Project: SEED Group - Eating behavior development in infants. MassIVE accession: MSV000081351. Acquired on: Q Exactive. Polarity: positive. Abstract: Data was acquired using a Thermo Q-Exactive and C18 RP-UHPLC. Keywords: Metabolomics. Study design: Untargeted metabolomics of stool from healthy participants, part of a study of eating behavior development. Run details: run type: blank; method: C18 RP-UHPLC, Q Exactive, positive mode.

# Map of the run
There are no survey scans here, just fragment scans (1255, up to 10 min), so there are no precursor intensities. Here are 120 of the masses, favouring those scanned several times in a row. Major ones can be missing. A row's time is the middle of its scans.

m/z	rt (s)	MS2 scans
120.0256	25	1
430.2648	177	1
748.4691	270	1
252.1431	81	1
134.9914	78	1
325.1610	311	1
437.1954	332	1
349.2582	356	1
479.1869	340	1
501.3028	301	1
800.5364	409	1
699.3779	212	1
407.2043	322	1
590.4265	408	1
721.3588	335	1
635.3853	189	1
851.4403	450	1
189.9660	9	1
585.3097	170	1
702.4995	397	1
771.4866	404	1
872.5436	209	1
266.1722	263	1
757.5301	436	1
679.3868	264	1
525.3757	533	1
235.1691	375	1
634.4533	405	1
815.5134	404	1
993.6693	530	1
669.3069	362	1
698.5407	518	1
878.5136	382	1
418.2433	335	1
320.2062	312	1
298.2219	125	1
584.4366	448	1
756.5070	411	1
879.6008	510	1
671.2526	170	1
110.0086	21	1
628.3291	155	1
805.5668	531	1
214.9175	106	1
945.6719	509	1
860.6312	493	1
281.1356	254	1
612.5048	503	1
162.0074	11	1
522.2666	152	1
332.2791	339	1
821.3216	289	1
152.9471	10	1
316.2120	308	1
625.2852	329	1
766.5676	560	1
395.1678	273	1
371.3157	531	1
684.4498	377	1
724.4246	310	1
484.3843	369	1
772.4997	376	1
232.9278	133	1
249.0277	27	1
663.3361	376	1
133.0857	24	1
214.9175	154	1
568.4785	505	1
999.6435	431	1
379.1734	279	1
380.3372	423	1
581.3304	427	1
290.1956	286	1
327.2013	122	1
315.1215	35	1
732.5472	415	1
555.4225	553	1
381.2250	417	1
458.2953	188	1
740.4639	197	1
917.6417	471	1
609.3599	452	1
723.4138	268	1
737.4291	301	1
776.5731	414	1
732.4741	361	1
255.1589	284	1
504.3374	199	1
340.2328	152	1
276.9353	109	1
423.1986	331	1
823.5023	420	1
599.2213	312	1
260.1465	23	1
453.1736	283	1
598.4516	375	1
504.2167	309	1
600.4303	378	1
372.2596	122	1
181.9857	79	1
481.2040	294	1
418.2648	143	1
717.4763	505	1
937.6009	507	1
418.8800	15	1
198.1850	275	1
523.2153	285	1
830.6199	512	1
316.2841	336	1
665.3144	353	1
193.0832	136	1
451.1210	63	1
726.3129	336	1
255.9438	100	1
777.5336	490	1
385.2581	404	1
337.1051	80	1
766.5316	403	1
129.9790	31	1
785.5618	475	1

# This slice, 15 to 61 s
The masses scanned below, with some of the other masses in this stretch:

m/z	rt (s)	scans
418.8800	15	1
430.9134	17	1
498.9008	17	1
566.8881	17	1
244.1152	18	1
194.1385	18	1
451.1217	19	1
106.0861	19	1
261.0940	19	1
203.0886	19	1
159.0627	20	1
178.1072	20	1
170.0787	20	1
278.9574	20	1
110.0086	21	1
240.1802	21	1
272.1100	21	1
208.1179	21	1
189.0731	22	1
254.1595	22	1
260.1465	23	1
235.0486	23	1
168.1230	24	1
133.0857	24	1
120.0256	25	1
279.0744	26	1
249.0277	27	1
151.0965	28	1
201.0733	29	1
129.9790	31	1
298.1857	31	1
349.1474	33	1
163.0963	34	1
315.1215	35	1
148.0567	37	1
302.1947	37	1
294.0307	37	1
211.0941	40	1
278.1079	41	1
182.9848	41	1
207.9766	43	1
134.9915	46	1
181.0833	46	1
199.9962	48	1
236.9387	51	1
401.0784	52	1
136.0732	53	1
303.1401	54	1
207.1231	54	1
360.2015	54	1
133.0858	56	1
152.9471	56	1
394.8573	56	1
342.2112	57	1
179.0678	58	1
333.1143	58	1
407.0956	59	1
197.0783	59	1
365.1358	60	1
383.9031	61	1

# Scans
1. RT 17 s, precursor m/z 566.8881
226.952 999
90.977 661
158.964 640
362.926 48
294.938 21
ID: Likely salt cluster ion. (p = 0.80)

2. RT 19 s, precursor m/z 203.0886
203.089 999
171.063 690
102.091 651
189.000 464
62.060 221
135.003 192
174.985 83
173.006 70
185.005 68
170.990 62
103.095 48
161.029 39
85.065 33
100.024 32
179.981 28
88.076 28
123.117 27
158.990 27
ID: Tentative composition C7H16NaO5+. This scan alone may not settle the call.

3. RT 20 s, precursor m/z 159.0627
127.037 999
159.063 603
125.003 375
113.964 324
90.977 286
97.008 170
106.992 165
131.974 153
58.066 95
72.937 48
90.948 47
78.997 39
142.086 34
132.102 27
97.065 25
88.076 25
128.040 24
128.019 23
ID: Neutral losses: CH4O to 127.037.

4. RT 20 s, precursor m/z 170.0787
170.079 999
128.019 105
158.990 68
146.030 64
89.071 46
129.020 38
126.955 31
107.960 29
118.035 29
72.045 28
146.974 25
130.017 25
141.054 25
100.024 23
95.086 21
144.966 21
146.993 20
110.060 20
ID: Ion formula C6H13NNaO3+; adduct and structure open. This ion alone may not settle the call.

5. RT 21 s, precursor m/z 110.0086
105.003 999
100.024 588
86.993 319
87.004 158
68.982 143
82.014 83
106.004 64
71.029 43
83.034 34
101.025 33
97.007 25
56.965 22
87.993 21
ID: Probably not a sample metabolite as such: magnesium adduct ion, MgC3H4NO2+. (p = 0.88)

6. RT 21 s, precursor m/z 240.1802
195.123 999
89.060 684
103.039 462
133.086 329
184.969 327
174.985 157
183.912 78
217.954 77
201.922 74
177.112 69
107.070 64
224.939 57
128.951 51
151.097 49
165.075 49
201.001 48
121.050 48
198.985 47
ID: Ion C10H26NO5+, likely [M+NH4]+ of C10H22O5; structure open. (p = 0.88). Likely class: Organooxygen compounds. This scan alone may not settle the call.
Peak assignments: 89.060: C4H9O2+; 103.039: C4H7O3+; 107.070: C4H11O3+; 121.050: C4H9O4+; 151.097: C6H15O4+ (loss of C4H11NO); 195.123: C8H19O5+ (loss of C2H7N)
Possible structures for C10H22O5 [M+NH4]+ (probability): 0.39 3,6,9,12-Tetraoxatetradecan-1-ol, CCOCCOCCOCCOCCO; 0.61 other

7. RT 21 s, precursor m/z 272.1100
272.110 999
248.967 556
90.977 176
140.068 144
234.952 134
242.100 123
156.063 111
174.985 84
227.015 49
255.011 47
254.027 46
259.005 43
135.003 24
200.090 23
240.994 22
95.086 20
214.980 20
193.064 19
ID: Tentative composition C10H19NNaO6+. This scan alone may not settle the call.

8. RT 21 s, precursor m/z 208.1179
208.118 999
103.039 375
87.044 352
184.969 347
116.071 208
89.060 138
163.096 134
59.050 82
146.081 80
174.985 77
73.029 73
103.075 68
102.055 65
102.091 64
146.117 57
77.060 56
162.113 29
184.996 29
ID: Ion formula C8H18NO5+; adduct and structure open. (p = 0.99).
Peak assignments: 59.050: C3H7O+; 73.029: C3H5O2+; 77.060: C3H9O2+; 87.044: C4H7O2+; 89.060: C4H9O2+; 102.055: C4H8NO2+; 102.091: C5H12NO+; 103.039: C4H7O3+; 103.075: C5H11O2+; 116.071: C5H10NO2+ (loss of C3H8O3); 146.081: C6H12NO3+ (loss of C2H6O2); 146.117: C7H16NO2+ (loss of CH2O3); 162.113: C7H16NO3+ (loss of CH2O2); 163.096: C7H15O4+ (loss of CH3NO); 208.118: C8H18NO5+ (precursor)

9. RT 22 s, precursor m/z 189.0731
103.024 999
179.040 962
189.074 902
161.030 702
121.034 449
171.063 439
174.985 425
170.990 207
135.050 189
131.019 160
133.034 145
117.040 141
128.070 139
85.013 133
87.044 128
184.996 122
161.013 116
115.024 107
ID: Neutral losses: H2O to 171.063.

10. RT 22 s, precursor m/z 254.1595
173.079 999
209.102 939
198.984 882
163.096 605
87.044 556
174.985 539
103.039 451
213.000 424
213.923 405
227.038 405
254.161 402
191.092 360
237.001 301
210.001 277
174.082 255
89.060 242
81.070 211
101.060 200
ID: Ion formula C10H24NO6+; adduct and structure open. This scan alone may not settle the call.

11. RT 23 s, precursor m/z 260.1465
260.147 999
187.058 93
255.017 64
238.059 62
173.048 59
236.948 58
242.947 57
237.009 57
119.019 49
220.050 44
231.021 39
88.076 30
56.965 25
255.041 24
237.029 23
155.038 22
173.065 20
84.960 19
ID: Low-mass fragments fit 88.076 C4H10NO+.

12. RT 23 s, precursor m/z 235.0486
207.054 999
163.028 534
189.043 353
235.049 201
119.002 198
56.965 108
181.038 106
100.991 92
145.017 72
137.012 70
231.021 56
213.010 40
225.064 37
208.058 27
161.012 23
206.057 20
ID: Likely metal adduct ion. (p = 0.90)

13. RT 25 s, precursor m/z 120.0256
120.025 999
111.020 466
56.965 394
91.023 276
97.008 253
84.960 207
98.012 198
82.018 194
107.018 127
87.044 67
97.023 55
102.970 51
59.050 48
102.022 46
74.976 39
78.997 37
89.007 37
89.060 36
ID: Low-mass fragments fit 87.044 C4H7O2+, 59.050 C3H7O+.

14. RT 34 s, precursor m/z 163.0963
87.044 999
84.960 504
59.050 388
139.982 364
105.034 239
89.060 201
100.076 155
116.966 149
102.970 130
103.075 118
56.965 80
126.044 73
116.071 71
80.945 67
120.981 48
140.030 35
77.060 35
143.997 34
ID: Ion C7H15O4+, likely [M+H]+ of C7H14O4; structure open. (p = 0.94).
Peak assignments: 59.050: C3H7O+; 87.044: C4H7O2+ (loss of C3H8O2); 89.060: C4H9O2+ (loss of C3H6O2); 103.075: C5H11O2+ (loss of C2H4O2)
Possible structures for C7H14O4 [M+H]+ (probability): 0.10 [(2S)-2-hydroxypropyl] (3R)-3-hydroxybutanoate, CC(O)COC(=O)CC(C)O; 0.07 CC(O)CC(=O)OCCCO (in silico); 0.83 other

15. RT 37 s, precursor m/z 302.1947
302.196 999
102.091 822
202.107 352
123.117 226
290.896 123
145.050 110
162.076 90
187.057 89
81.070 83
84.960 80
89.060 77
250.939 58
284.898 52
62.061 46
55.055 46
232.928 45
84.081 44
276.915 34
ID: Ion C15H28NO5+, likely [M+H]+ of C15H27NO5; structure open. (p = 0.95).
Peak assignments: 55.055: C4H7+; 62.061: C2H8NO+; 81.070: C6H9+; 84.081: C5H10N+; 89.060: C4H9O2+; 102.091: C5H12NO+; 123.117: C9H15+; 145.050: C6H9O4+; 162.076: C6H12NO4+; 202.107: C9H16NO4+; 302.196: C15H28NO5+ (precursor)

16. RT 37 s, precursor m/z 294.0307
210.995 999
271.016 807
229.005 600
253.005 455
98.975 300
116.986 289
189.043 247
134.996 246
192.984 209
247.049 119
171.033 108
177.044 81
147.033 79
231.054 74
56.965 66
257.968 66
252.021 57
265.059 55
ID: Likely metal adduct ion. (p = 0.61)

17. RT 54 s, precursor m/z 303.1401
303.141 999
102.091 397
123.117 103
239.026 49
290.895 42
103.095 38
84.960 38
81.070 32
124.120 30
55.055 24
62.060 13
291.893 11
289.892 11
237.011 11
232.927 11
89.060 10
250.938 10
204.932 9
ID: Low-mass fragments fit 123.117 C9H15+, 102.091 C5H12NO+, 81.070 C6H9+, 55.055 C4H7+.

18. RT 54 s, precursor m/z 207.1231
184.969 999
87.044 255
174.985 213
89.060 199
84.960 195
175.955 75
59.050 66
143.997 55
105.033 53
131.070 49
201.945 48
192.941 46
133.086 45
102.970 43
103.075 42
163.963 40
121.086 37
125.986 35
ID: Ion C9H19O5+, likely [M+H]+ of C9H18O5; structure open. Some main peaks are unassigned, so the spectrum may be mixed.

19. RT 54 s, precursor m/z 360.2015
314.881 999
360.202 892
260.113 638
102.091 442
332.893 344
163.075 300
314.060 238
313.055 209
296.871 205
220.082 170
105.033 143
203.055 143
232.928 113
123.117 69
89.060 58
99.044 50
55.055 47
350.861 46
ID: Tentative composition C17H30NO7+. This ion alone may not settle the call.

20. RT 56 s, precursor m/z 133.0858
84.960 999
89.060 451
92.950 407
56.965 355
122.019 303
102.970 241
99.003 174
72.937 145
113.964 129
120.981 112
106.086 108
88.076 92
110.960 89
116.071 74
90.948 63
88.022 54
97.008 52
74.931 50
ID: Tentative composition C6H13O3+. This scan alone may not settle the call. Some main peaks are unassigned, so the spectrum may be mixed.

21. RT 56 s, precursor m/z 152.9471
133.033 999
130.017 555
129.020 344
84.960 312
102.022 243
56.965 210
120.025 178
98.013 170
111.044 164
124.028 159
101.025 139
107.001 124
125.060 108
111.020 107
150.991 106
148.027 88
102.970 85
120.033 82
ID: Unassigned.

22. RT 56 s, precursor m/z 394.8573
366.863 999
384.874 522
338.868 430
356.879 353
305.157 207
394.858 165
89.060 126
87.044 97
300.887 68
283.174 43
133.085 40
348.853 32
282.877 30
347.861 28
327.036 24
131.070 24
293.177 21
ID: Likely inorganic or metal-containing ion. (p = 0.80)

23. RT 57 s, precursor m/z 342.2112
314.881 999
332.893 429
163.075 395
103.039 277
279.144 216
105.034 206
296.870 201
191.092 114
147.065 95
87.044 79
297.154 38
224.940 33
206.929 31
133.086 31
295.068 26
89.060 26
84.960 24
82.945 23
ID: Tentative composition C14H32NO8+. This scan alone may not settle the call. Some main peaks are unassigned, so the spectrum may be mixed.

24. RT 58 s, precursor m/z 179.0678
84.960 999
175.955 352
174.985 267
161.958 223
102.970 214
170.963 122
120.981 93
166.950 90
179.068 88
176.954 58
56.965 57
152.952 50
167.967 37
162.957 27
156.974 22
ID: Ion formula C8H12NaO3+; adduct and structure open. This ion alone may not settle the call. Some main peaks are unassigned, so the spectrum may be mixed.

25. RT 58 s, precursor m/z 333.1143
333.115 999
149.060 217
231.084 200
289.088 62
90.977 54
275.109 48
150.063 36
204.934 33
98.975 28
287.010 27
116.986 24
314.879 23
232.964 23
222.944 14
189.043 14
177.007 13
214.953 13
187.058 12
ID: Probably not a sample metabolite as such: calcium adduct ion, CaC12H25N2O4S+. (p = 0.54)

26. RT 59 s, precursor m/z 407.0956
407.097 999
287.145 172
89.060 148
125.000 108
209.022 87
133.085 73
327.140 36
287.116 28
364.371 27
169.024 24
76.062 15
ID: Neutral losses: SO3 to 327.140. Low-mass fragments fit 169.024 C6H5N2O4+, 89.060 C4H9O2+. Commonly read as 89.060 (polyethylene glycol unit), though other structures fit.

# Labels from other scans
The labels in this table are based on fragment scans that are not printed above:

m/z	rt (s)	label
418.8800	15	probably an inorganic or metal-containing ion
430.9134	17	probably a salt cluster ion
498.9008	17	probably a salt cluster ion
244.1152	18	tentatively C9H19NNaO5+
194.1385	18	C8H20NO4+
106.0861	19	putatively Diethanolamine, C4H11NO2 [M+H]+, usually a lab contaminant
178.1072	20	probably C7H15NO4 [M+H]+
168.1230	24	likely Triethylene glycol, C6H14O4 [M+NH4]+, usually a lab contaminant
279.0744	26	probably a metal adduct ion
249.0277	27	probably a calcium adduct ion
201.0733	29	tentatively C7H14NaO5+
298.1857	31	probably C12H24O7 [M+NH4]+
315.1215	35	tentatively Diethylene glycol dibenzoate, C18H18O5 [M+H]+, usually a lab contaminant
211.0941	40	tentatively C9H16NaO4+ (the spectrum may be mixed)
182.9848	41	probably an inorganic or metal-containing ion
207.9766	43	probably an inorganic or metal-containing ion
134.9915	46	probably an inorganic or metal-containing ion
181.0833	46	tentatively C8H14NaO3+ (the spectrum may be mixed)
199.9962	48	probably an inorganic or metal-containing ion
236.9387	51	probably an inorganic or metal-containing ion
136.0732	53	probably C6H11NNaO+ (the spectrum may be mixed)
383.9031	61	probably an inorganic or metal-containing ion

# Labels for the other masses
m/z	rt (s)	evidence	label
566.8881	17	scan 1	probably a salt cluster ion
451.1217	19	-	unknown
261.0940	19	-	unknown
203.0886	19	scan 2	tentatively C7H16NaO5+
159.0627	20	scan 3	unknown
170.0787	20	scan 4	probably C6H13NNaO3+
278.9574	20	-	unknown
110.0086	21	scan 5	probably a magnesium adduct ion
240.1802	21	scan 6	probably C10H22O5 [M+NH4]+
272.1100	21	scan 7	tentatively C10H19NNaO6+
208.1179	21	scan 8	C8H18NO5+
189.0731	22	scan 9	unknown
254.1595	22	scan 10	probably C10H24NO6+
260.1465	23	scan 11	unknown
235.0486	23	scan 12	probably a metal adduct ion
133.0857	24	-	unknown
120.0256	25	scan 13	unknown
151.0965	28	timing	probably [M+H]+ of the molecule that gives 168.1230 (likely Triethylene glycol), usually a lab contaminant
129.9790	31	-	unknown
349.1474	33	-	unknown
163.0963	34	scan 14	probably C7H14O4 [M+H]+
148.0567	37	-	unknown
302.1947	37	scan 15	probably C15H27NO5 [M+H]+
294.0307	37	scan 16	probably a metal adduct ion
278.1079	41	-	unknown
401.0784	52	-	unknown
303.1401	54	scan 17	unknown
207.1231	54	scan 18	probably C9H18O5 [M+H]+ (the spectrum may be mixed)
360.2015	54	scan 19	tentatively C17H30NO7+
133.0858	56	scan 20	tentatively C6H13O3+ (the spectrum may be mixed)
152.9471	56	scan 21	unknown
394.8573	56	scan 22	probably an inorganic or metal-containing ion
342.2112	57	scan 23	tentatively C14H32NO8+ (the spectrum may be mixed)
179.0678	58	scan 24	probably C8H12NaO3+ (the spectrum may be mixed)
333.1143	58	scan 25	probably a calcium adduct ion
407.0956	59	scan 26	unknown
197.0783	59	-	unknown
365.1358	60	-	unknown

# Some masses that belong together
- At 24 s, 2 masses probably come from one molecule, likely Triethylene glycol (C6H14O4), usually a lab contaminant: 168.1230 [M+NH4]+ and 151.0965 [M+H]+.